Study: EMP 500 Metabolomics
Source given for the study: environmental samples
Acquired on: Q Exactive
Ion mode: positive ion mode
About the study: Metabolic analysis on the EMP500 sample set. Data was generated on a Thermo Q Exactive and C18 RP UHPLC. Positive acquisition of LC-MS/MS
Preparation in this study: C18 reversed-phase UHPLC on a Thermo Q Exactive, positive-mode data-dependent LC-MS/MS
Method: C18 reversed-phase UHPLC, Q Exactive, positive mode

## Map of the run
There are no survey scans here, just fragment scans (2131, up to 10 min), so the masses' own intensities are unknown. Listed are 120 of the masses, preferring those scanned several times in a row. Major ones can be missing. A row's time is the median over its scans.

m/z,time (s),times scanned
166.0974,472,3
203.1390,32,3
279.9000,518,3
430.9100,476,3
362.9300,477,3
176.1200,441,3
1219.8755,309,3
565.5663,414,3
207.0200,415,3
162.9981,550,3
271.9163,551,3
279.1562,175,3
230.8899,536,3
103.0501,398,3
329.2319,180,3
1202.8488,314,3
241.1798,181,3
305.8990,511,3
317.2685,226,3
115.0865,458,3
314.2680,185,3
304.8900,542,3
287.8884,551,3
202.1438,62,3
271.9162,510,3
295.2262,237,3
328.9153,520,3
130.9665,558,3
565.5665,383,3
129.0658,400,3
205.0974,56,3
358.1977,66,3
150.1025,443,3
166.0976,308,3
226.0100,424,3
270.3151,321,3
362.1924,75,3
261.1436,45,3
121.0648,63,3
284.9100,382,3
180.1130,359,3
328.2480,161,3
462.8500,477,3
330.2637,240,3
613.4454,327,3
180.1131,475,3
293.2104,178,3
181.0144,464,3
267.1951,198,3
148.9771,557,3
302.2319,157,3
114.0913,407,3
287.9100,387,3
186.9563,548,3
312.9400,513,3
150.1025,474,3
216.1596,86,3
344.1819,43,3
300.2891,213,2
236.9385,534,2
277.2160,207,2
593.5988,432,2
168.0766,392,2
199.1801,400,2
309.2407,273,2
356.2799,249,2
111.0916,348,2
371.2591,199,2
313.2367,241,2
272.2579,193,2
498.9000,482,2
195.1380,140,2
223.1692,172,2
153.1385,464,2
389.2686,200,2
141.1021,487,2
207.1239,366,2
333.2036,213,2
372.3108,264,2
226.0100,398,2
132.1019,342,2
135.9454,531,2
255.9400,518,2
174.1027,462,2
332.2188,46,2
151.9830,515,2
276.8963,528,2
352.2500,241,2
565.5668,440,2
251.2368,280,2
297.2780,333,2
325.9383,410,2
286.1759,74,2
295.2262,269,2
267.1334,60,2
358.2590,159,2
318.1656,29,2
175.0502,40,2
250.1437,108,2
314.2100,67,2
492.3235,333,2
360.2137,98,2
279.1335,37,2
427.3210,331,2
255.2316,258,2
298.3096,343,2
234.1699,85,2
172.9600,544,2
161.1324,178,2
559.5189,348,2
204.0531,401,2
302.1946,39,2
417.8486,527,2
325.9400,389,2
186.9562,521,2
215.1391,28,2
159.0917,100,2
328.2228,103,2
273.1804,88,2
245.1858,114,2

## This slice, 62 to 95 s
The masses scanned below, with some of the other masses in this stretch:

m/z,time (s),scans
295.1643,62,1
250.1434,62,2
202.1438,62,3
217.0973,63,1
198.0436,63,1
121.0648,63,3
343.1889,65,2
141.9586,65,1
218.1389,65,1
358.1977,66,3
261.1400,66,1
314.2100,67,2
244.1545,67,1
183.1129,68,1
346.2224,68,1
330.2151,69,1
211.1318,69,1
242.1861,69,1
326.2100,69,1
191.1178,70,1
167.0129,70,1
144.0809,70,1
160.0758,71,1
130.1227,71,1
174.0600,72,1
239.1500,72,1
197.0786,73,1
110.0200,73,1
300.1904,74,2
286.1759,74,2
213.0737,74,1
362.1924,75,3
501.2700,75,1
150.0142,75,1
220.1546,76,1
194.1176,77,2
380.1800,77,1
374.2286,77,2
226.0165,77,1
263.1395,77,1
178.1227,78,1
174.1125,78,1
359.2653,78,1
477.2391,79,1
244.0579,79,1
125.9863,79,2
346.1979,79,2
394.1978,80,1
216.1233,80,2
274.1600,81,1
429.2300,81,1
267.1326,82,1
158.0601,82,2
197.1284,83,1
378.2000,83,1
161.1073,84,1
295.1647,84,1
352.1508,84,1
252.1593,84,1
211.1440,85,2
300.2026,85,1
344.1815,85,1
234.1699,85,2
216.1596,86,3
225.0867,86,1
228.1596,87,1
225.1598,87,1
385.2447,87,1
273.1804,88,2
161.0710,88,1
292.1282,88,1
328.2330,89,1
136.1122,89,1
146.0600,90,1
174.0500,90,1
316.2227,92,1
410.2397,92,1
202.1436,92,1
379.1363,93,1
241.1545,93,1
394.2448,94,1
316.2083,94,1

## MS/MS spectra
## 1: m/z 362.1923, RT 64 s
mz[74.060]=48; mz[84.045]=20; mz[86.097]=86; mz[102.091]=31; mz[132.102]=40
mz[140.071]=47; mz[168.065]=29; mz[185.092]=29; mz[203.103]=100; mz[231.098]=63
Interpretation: Ion C15H28N3O7+, likely [M+H]+ of C15H27N3O7; structure open. Estimated probability 0.97.
Structure candidates for C15H27N3O7 [M+H]+, most likely first:
  Thr-Glu-Leu, CC(C)CC(NC(=O)C(CCC(=O)O)NC(=O)C(N)C(C)O)C(=O)O: 0.25
  Thr-Glu-Ile, CCC(C)C(NC(=O)C(CCC(=O)O)NC(=O)C(N)C(C)O)C(=O)O: 0.09
  none of these: 0.66
Peak assignments:
  74.060 = C3H8NO+
  84.045 = C4H6NO+
  86.097 = C5H12N+
  102.091 = C5H12NO+
  132.102 = C6H14NO2+
  140.071 = C7H10NO2+
  168.065 = C8H10NO3+ loss of C7H18N2O4
  185.092 = C8H13N2O3+ loss of C7H15NO4
  203.103 = C8H15N2O4+ loss of C7H13NO3
  231.098 = C9H15N2O5+ loss of C6H13NO2

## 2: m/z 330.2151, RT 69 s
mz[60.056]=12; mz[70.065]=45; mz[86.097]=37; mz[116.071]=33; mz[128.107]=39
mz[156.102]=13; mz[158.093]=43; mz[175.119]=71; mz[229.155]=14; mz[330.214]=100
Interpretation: Level 3: related to the [M+H]+ ion of isoleucylarginine, CCC(C)C(N)C(=O)NC(CCCN=C(N)N)C(=O)O, with +C2H2O (+42.0106 Da). That gives C14H27N5O4 ([M+H]+). The formula is firmer than the structure.
Peak assignments:
  70.065 = C4H8N+
  86.097 = C5H12N+
  116.071 = C5H10NO2+
  128.107 = C7H14NO+
  158.093 = C6H12N3O2+ loss of C8H16N2O2
  175.119 = C6H15N4O2+ loss of C8H13NO2
  229.155 = C11H21N2O3+ loss of C3H7N3O
  330.214 = C14H28N5O4+ precursor

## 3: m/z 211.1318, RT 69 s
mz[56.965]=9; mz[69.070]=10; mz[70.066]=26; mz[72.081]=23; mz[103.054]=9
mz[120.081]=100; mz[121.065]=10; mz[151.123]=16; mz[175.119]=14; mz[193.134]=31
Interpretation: Small ions: 151.123 C9H15N2+, 72.081 C4H10N+, 69.070 C5H9+. No formula scored well. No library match.

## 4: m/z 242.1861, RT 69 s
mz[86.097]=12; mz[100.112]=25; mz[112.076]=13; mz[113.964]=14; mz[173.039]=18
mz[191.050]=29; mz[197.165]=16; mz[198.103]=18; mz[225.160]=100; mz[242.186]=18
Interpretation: Ion formula probably C12H24N3O2+. Estimated probability 0.81.
Peak assignments:
  86.097 = C5H12N+ loss of C7H12N2O2
  100.112 = C6H14N+ loss of C6H10N2O2
  112.076 = C6H10NO+ loss of C6H14N2O
  197.165 = C11H21N2O+ loss of CH3NO
  225.160 = C12H21N2O2+ loss of NH3
  242.186 = C12H24N3O2+ precursor

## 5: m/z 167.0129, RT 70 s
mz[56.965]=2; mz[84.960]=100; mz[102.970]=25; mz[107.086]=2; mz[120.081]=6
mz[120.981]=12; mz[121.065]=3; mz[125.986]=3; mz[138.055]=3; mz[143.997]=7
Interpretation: Reads as inorganic or metal-containing ion. Estimated probability 0.80.

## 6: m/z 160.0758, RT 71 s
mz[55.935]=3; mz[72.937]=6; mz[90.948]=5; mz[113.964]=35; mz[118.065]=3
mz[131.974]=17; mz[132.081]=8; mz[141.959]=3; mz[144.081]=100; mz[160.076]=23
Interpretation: Composition C10H10NO+; not identified further. This scan alone may not settle the call.

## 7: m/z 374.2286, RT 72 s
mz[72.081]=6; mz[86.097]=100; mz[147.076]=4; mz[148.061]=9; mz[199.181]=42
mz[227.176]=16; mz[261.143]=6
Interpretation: [M+H]+ of C17H31N3O6; a weak lead is Ile-Ile-Glu, CCC(C)C(N)C(=O)NC(C(=O)NC(CCC(=O)O)C(=O)O)C(C)CC or something close to it. Estimated probability 0.51.
Structure candidates for C17H31N3O6 [M+H]+, most likely first:
  Ile-Ile-Glu, CCC(C)C(N)C(=O)NC(C(=O)NC(CCC(=O)O)C(=O)O)C(C)CC: 0.16
  Leu-Leu-Glu, CC(C)CC(N)C(=O)NC(CC(C)C)C(=O)NC(CCC(=O)O)C(=O)O: 0.10
  Ile-Leu-Glu, CCC(C)C(N)C(=O)NC(CC(C)C)C(=O)NC(CCC(=O)O)C(=O)O: 0.07
  Leu-Ile-Glu, CCC(C)C(NC(=O)C(N)CC(C)C)C(=O)NC(CCC(=O)O)C(=O)O: 0.05
  none of these: 0.62
Peak assignments:
  72.081 = C4H10N+
  86.097 = C5H12N+
  147.076 = C5H11N2O3+
  148.061 = C5H10NO4+
  199.181 = C11H23N2O+ loss of C6H9NO5
  227.176 = C12H23N2O2+ loss of C5H9NO4
  261.143 = C11H21N2O5+ loss of C6H11NO

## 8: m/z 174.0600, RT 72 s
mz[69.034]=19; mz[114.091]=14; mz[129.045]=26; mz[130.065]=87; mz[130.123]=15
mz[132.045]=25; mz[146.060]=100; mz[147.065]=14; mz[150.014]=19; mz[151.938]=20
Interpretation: Small ions: 69.034 C4H5O+. No formula scored well. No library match.

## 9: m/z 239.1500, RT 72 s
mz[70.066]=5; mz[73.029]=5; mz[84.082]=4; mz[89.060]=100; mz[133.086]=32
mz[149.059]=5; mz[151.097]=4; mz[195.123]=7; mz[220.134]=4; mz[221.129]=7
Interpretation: [M+H]+ of C10H22O6; a weak lead is pentaethylene glycol, OCCOCCOCCOCCOCCO or something close to it. This scan alone may not settle the call. Estimated probability 0.63.
Structure candidates for C10H22O6 [M+H]+, most likely first:
  pentaethylene glycol, OCCOCCOCCOCCOCCO: 0.45
  none of these: 0.55
Peak assignments:
  73.029 = C3H5O2+
  89.060 = C4H9O2+ loss of C6H14O4
  133.086 = C6H13O3+ loss of C4H10O3
  195.123 = C8H19O5+ loss of C2H4O

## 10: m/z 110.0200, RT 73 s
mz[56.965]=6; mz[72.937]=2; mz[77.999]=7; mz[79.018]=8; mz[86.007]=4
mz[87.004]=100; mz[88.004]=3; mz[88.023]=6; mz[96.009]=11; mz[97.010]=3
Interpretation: Reads as inorganic or metal-containing ion. This scan alone may not settle the call. Estimated probability 0.89.

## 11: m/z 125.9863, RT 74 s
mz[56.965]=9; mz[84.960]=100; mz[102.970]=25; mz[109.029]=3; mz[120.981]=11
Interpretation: Probably not a sample metabolite as such: calcium adduct ion, CaC3H4NO2+. Estimated probability 0.65.

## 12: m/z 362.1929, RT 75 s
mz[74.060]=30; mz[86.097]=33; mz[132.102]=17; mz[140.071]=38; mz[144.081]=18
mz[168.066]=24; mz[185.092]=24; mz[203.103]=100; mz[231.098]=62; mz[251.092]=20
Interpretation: Ion C15H28N3O7+, likely [M+H]+ of C15H27N3O7; structure open. Estimated probability 0.96.
Structure candidates for C15H27N3O7 [M+H]+, most likely first:
  Thr-Glu-Leu, CC(C)CC(NC(=O)C(CCC(=O)O)NC(=O)C(N)C(C)O)C(=O)O: 0.25
  Thr-Glu-Ile, CCC(C)C(NC(=O)C(CCC(=O)O)NC(=O)C(N)C(C)O)C(=O)O: 0.09
  none of these: 0.66
Peak assignments:
  74.060 = C3H8NO+
  86.097 = C5H12N+
  132.102 = C6H14NO2+
  140.071 = C7H10NO2+
  144.081 = C10H10N+
  168.066 = C8H10NO3+ loss of C7H18N2O4
  185.092 = C8H13N2O3+ loss of C7H15NO4
  203.103 = C8H15N2O4+ loss of C7H13NO3
  231.098 = C9H15N2O5+ loss of C6H13NO2
  251.092 = C13H15O5+

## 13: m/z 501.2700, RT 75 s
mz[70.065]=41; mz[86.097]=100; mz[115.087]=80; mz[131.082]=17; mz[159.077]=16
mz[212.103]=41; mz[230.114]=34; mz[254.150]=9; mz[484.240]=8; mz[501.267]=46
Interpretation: Formula candidates: C26H37N4O6+, score 0.75. If right, neutral C26H36N4O6, [M+H]+. Under C26H37N4O6+: assigned product ions: 254.150 C12H20N3O3+, 230.114 C9H16N3O4+, 212.103 C9H14N3O3+, 159.077 C6H11N2O3+, 131.082 C5H11N2O2+, 115.087 C5H11N2O+, 86.097 C5H12N+, 70.065 C4H8N+. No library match.

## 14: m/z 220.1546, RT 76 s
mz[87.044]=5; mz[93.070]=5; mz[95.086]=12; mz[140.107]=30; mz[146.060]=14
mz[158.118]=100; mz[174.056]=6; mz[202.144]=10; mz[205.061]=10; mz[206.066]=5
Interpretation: Ion C10H22NO4+, likely [M+H]+ of C10H21NO4; structure open. Estimated probability 0.92.
Peak assignments:
  87.044 = C4H7O2+ loss of C6H15NO2
  93.070 = C7H9+
  95.086 = C7H11+
  140.107 = C8H14NO+
  158.118 = C8H16NO2+ loss of C2H6O2
  202.144 = C10H20NO3+ loss of H2O

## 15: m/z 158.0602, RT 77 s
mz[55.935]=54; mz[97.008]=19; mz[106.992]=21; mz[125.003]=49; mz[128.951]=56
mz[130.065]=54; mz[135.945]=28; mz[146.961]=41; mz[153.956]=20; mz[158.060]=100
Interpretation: Ion formula probably C10H8NO+. Another ion of the same compound would help confirm this. Some main peaks are unassigned, so the spectrum may be mixed.

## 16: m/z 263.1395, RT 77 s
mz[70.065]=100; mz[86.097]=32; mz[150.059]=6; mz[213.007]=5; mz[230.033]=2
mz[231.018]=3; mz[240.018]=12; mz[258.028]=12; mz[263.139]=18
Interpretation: Ion C14H19N2O3+, likely [M+H]+ of C14H18N2O3; structure open. Estimated probability 0.75.
Peak assignments:
  70.065 = C4H8N+ loss of C10H11NO3
  86.097 = C5H12N+ loss of C9H7NO3
  263.139 = C14H19N2O3+ precursor

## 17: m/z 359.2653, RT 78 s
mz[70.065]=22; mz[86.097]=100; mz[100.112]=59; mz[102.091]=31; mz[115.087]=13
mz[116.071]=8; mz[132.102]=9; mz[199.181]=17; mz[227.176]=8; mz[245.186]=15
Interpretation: Ion formula probably C17H35N4O4+. Estimated probability 0.53.
Peak assignments:
  70.065 = C4H8N+
  86.097 = C5H12N+
  100.112 = C6H14N+
  102.091 = C5H12NO+
  115.087 = C5H11N2O+
  116.071 = C5H10NO2+
  132.102 = C6H14NO2+
  199.181 = C11H23N2O+ loss of C6H12N2O3
  227.176 = C12H23N2O2+ loss of C5H12N2O2
  245.186 = C12H25N2O3+ loss of C5H10N2O

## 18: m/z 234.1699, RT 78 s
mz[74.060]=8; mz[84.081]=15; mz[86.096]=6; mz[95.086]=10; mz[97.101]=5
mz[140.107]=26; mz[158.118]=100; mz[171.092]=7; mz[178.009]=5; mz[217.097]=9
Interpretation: Ion C11H24NO4+, likely [M+H]+ of C11H23NO4; structure open. Estimated probability 0.84.
Peak assignments:
  74.060 = C3H8NO+ loss of C8H16O3
  84.081 = C5H10N+ loss of C6H14O4
  86.096 = C5H12N+ loss of C6H12O4
  95.086 = C7H11+
  97.101 = C7H13+ loss of C4H11NO4
  140.107 = C8H14NO+
  158.118 = C8H16NO2+ loss of C3H8O2

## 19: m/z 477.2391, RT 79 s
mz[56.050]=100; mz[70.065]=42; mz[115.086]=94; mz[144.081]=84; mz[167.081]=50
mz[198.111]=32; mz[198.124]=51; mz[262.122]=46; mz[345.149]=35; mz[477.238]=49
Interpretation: Small ions: 144.081 C10H10N+, 115.086 C5H11N2O+, 70.065 C4H8N+, 56.050 C3H6N+. Commonly read as 70.065 (proline immonium), though other structures fit. No formula scored well. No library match.

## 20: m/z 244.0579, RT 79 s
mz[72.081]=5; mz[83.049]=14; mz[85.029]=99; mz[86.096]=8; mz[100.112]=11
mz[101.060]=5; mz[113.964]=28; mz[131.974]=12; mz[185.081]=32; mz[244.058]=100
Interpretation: Ion formula probably C11H11NNaO4+. Another ion of the same compound would help confirm this. Estimated probability 0.77.
Peak assignments:
  83.049 = C5H7O+ loss of C6H4NNaO3
  85.029 = C4H5O2+ loss of C7H6NNaO2
  101.060 = C5H9O2+ loss of C6H2NNaO2
  244.058 = C11H11NNaO4+ precursor

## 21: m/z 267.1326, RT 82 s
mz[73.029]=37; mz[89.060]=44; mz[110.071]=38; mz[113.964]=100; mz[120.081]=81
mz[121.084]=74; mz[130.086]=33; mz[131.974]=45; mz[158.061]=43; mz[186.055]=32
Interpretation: Ion C13H19N2O4+, likely [M+H]+ of C13H18N2O4; structure open. This scan alone may not settle the call. Estimated probability 0.77.
Structure candidates for C13H18N2O4 [M+H]+, most likely first:
  COC(=O)C(Cc1ccc(O)cc1)NC(=O)C(C)N: 0.24
  none of these: 0.76
Peak assignments:
  73.029 = C3H5O2+ loss of C10H14N2O2
  89.060 = C4H9O2+ loss of C9H10N2O2
  120.081 = C8H10N+ loss of C5H9NO4
  130.086 = C6H12NO2+ loss of C7H7NO2
  158.061 = C10H8NO+
  186.055 = C11H8NO2+

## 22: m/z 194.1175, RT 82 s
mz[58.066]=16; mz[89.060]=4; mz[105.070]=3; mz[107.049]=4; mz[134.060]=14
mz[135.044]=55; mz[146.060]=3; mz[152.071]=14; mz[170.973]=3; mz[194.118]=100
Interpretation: Ion C11H16NO2+, likely [M]+ of C11H16NO2; structure open. Estimated probability 0.82.
Structure candidates for C11H16NO2 [M]+, most likely first:
  (4-carboxyphenyl)methyl-trimethylazanium, C[N+](C)(C)Cc1ccc(C(=O)O)cc1: 0.56
  (3-carboxyphenyl)methyl-trimethylazanium, C[N+](C)(C)Cc1cccc(C(=O)O)c1: 0.06
  none of these: 0.38
Peak assignments:
  58.066 = C3H8N+ loss of C8H8O2
  105.070 = C8H9+ loss of C3H7NO2
  107.049 = C7H7O+ loss of C4H9NO
  134.060 = C8H8NO+ loss of C3H8O
  135.044 = C8H7O2+ loss of C3H9N
  146.060 = C9H8NO+
  152.071 = C8H10NO2+ loss of C3H6
  194.118 = C11H16NO2+ precursor

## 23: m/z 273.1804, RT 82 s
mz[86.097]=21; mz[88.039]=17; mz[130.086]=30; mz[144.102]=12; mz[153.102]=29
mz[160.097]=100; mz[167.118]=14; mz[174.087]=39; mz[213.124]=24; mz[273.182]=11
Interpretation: Ion C13H25N2O4+, likely [M+H]+ of C13H24N2O4; structure open. Estimated probability 0.76. Likely class: Carboxylic acids and derivatives.
Peak assignments:
  86.097 = C5H12N+ loss of C8H13NO4
  88.039 = C3H6NO2+ loss of C10H19NO2
  130.086 = C6H12NO2+ loss of C7H13NO2
  144.102 = C7H14NO2+ loss of C6H11NO2
  153.102 = C8H13N2O+ loss of C5H12O3
  160.097 = C7H14NO3+ loss of C6H11NO
  167.118 = C9H15N2O+ loss of C4H10O3
  213.124 = C10H17N2O3+ loss of C3H8O
  273.182 = C13H25N2O4+ precursor

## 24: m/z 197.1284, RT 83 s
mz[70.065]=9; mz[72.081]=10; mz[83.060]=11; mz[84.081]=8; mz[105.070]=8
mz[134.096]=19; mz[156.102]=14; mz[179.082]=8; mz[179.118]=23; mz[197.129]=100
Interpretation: Composition C10H17N2O2+; not identified further. Estimated probability 0.97.
Peak assignments:
  70.065 = C4H8N+ loss of C6H9NO2
  72.081 = C4H10N+ loss of C6H7NO2
  83.060 = C4H7N2+ loss of C6H10O2
  84.081 = C5H10N+ loss of C5H7NO2
  105.070 = C8H9+ loss of C2H8N2O2
  134.096 = C9H12N+ loss of CH5NO2
  156.102 = C8H14NO2+ loss of C2H3N
  179.118 = C10H15N2O+ loss of H2O
  197.129 = C10H17N2O2+ precursor

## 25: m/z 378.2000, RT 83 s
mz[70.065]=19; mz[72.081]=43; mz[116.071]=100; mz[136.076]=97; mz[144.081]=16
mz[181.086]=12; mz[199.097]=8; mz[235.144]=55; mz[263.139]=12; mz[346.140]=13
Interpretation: [M+H]+ of C19H27N3O5; a weak lead is Tyr-Val-Pro, CC(C)C(NC(=O)C(N)Cc1ccc(O)cc1)C(=O)N1CCCC1C(=O)O or something close to it. Estimated probability 0.52. Likely class: Carboxylic acids and derivatives.
Peak assignments:
  70.065 = C4H8N+
  72.081 = C4H10N+
  116.071 = C5H10NO2+
  136.076 = C8H10NO+
  144.081 = C10H10N+
  181.086 = C10H13O3+ loss of C9H15N3O2
  199.097 = C10H15O4+ loss of C9H13N3O
  235.144 = C13H19N2O2+ loss of C6H9NO3
  263.139 = C14H19N2O3+ loss of C5H9NO2

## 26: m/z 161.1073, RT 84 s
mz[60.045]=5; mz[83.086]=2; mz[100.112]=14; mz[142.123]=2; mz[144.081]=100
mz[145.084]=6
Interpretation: Ion C10H13N2+, likely [M+H]+ of C10H12N2; structure open. Estimated probability 0.87. Likely class: Indoles and derivatives. This scan alone may not settle the call.
Structure candidates for C10H12N2 [M+H]+, most likely first:
  Tryptamine, NCCc1c[nH]c2ccccc12: 0.15
  Anatabine, C1=CCC(c2cccnc2)NC1: 0.05
  none of these: 0.80
Peak assignments:
  144.081 = C10H10N+ loss of NH3

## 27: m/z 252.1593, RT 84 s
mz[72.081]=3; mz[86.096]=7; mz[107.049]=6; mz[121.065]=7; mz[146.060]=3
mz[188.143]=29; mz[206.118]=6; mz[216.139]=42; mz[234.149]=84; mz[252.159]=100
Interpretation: Ion C14H22NO3+, likely [M+H]+ of C14H21NO3; structure open. Estimated probability 0.93.
Peak assignments:
  86.096 = C5H12N+ loss of C9H10O3
  107.049 = C7H7O+ loss of C7H15NO2
  121.065 = C8H9O+ loss of C6H13NO2
  188.143 = C13H18N+ loss of CH2O2 + H2O
  206.118 = C12H16NO2+ loss of C2H6O
  216.139 = C14H18NO+ loss of 2 H2O
  234.149 = C14H20NO2+ loss of H2O
  252.159 = C14H22NO3+ precursor

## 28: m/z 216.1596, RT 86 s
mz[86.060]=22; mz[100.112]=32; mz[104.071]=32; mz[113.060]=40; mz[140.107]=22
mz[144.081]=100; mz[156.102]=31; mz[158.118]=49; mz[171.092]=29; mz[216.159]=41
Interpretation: Ion formula probably C11H22NO3+. Estimated probability 0.83.
Peak assignments:
  86.060 = C4H8NO+ loss of C7H14O2
  100.112 = C6H14N+ loss of C5H8O3
  104.071 = C4H10NO2+ loss of C7H12O
  113.060 = C6H9O2+ loss of C5H13NO
  140.107 = C8H14NO+ loss of C3H8O2
  156.102 = C8H14NO2+ loss of C3H8O
  158.118 = C8H16NO2+ loss of C3H6O
  216.159 = C11H22NO3+ precursor

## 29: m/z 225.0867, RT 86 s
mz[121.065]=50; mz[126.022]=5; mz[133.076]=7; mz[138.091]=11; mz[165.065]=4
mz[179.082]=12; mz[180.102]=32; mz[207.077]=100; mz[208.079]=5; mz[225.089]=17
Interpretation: Ion C10H13N2O4+, likely [M+H]+ of C10H12N2O4; structure open. Estimated probability 0.71.
Structure candidates for C10H12N2O4 [M+H]+, most likely first:
  3-[5-(2-carboxyethyl)pyrazin-2-yl]propanoic acid, O=C(O)CCc1cnc(CCC(=O)O)cn1: 0.26
  none of these: 0.74
Peak assignments:
  121.065 = C8H9O+ loss of C2H4N2O3
  133.076 = C8H9N2+ loss of C2H4O4
  138.091 = C8H12NO+ loss of C2HNO3
  179.082 = C9H11N2O2+ loss of CH2O2
  207.077 = C10H11N2O3+ loss of H2O
  225.089 = C10H13N2O4+ precursor

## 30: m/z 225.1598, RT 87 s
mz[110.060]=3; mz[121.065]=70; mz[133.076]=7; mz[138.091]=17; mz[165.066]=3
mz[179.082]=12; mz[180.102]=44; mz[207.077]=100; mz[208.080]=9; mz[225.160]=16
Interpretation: Composition C12H21N2O2+; not identified further. Estimated probability 0.97.
Structure candidates for C12H17NO2 [M+NH4]+, most likely first:
  C4 0 N-Acyl Tyramine, CCCC(=O)NCCc1ccc(O)cc1: 0.13
  none of these: 0.87
Peak assignments:
  121.065 = C8H9O+ loss of C4H12N2O
  138.091 = C8H12NO+ loss of C4H9NO
  180.102 = C10H14NO2+ loss of C2H7N
  225.160 = C12H21N2O2+ precursor

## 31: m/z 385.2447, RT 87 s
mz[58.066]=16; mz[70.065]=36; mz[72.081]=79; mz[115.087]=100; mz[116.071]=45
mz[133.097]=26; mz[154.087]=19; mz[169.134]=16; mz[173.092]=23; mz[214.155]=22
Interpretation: Ion formula probably C18H33N4O5+. Estimated probability 0.80.
Structure candidates for C18H32N4O5 [M+H]+, most likely first:
  CC(C)CC(NC(=O)C(N)C(C)C)C(=O)NCC(=O)N1CCCC1C(=O)O: 0.14
  none of these: 0.86
Peak assignments:
  58.066 = C3H8N+
  70.065 = C4H8N+
  72.081 = C4H10N+
  115.087 = C5H11N2O+
  116.071 = C5H10NO2+
  133.097 = C5H13N2O2+
  154.087 = C8H12NO2+
  169.134 = C9H17N2O+
  173.092 = C7H13N2O3+
  214.155 = C10H20N3O2+ loss of C8H13NO3

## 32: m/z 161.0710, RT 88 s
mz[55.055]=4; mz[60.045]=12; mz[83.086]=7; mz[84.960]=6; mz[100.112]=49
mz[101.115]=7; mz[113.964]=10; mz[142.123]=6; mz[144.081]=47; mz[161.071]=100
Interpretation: Ion formula probably C9H9N2O+.

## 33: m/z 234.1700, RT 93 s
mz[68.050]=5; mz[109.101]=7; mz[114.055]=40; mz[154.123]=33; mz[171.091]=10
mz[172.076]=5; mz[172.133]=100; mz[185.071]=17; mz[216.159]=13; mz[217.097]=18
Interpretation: Ion C11H24NO4+, likely [M+H]+ of C11H23NO4; structure open. Estimated probability 0.90.
Peak assignments:
  68.050 = C4H6N+
  109.101 = C8H13+
  114.055 = C5H8NO2+
  154.123 = C9H16NO+
  172.133 = C9H18NO2+ loss of C2H6O2
  216.159 = C11H22NO3+ loss of H2O

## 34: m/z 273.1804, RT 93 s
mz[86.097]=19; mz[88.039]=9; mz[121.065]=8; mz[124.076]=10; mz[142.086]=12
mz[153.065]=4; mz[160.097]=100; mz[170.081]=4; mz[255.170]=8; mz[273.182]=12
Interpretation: Ion C13H25N2O4+, likely [M+H]+ of C13H24N2O4; structure open. Estimated probability 0.95. Likely class: Carboxylic acids and derivatives.
Structure candidates for C13H24N2O4 [M+H]+, most likely first:
  CC(C)CC(N)C(=O)N1CCCC1C(O)CC(=O)O (in silico): 0.14
  CCC(C)C(N)C(=O)N1CCCC1C(O)CC(=O)O (in silico): 0.05
  none of these: 0.81
Peak assignments:
  86.097 = C5H12N+ loss of C8H13NO4
  88.039 = C3H6NO2+ loss of C10H19NO2
  121.065 = C8H9O+
  124.076 = C7H10NO+ loss of C6H15NO3
  142.086 = C7H12NO2+ loss of C6H13NO2
  160.097 = C7H14NO3+ loss of C6H11NO
  170.081 = C8H12NO3+ loss of C5H13NO
  255.170 = C13H23N2O3+ loss of H2O
  273.182 = C13H25N2O4+ precursor

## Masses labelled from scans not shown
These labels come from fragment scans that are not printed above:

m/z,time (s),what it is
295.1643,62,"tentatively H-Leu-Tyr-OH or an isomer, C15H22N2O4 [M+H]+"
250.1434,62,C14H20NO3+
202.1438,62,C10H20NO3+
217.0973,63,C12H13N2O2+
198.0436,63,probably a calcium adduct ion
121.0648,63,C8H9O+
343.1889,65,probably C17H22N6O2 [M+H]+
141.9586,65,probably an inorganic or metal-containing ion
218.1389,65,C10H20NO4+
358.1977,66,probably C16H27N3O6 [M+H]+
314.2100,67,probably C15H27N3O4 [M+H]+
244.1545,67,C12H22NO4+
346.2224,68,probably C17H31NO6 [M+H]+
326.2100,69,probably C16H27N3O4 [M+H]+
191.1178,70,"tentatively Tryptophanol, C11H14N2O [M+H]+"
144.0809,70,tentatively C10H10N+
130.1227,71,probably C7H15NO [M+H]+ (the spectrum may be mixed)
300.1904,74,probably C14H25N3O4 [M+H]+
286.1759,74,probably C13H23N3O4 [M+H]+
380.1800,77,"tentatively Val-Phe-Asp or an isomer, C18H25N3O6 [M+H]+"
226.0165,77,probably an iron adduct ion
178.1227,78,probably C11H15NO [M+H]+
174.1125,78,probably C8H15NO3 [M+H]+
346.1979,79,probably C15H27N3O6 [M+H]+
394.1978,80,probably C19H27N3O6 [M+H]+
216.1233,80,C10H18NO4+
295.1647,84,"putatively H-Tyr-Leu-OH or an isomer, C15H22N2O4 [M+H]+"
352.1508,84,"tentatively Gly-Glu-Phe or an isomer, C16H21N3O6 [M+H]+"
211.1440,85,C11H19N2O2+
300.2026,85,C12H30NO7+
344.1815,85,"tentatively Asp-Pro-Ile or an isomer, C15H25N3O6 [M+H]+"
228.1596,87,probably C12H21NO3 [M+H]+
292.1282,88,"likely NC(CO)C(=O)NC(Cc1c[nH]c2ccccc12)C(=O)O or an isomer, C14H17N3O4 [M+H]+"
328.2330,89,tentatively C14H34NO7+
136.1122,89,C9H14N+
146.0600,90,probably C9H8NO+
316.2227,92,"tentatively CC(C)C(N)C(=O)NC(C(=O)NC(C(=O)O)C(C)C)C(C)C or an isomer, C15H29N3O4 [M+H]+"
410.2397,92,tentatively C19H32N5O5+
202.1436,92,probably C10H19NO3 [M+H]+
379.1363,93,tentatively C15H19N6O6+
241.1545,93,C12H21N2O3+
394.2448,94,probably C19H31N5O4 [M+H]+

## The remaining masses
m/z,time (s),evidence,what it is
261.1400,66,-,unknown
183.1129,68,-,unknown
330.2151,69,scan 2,probably C14H27N5O4 [M+H]+
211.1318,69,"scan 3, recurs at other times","unknown (perhaps background, or a peak's tail)"
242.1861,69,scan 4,tentatively C12H24N3O2+
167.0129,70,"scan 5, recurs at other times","probably an inorganic or metal-containing ion (perhaps background, or a peak's tail)"
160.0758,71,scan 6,probably C10H10NO+
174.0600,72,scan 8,unknown
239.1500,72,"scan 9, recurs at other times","tentatively pentaethylene glycol or an isomer, C10H22O6 [M+H]+, usually a lab contaminant (perhaps background, or a peak's tail)"
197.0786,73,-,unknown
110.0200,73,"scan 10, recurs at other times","probably an inorganic or metal-containing ion (perhaps background, or a peak's tail)"
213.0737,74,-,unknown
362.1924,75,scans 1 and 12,probably C15H27N3O7 [M+H]+
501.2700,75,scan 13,unknown
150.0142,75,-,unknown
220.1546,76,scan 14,probably C10H21NO4 [M+H]+
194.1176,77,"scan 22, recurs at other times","probably C11H16NO2 [M]+ (perhaps background, or a peak's tail)"
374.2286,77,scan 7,"tentatively Ile-Ile-Glu or an isomer, C17H31N3O6 [M+H]+"
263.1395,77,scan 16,probably C14H18N2O3 [M+H]+
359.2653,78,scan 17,tentatively C17H35N4O4+
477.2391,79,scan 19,unknown
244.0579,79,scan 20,tentatively C11H11NNaO4+
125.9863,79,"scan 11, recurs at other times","probably a calcium adduct ion (perhaps background, or a peak's tail)"
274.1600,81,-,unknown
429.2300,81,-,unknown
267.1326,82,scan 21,probably C13H18N2O4 [M+H]+
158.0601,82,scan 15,tentatively C10H8NO+ (the spectrum may be mixed)
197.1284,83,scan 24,C10H17N2O2+
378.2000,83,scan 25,"tentatively Tyr-Val-Pro or an isomer, C19H27N3O5 [M+H]+"
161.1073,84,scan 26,probably C10H12N2 [M+H]+
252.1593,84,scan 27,probably C14H21NO3 [M+H]+
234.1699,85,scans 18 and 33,probably C11H23NO4 [M+H]+
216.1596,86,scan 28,tentatively C11H22NO3+
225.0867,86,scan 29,probably C10H12N2O4 [M+H]+
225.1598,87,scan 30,C12H21N2O2+
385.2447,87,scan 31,tentatively C18H33N4O5+
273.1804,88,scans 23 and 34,probably C13H24N2O4 [M+H]+
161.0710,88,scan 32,tentatively C9H9N2O+
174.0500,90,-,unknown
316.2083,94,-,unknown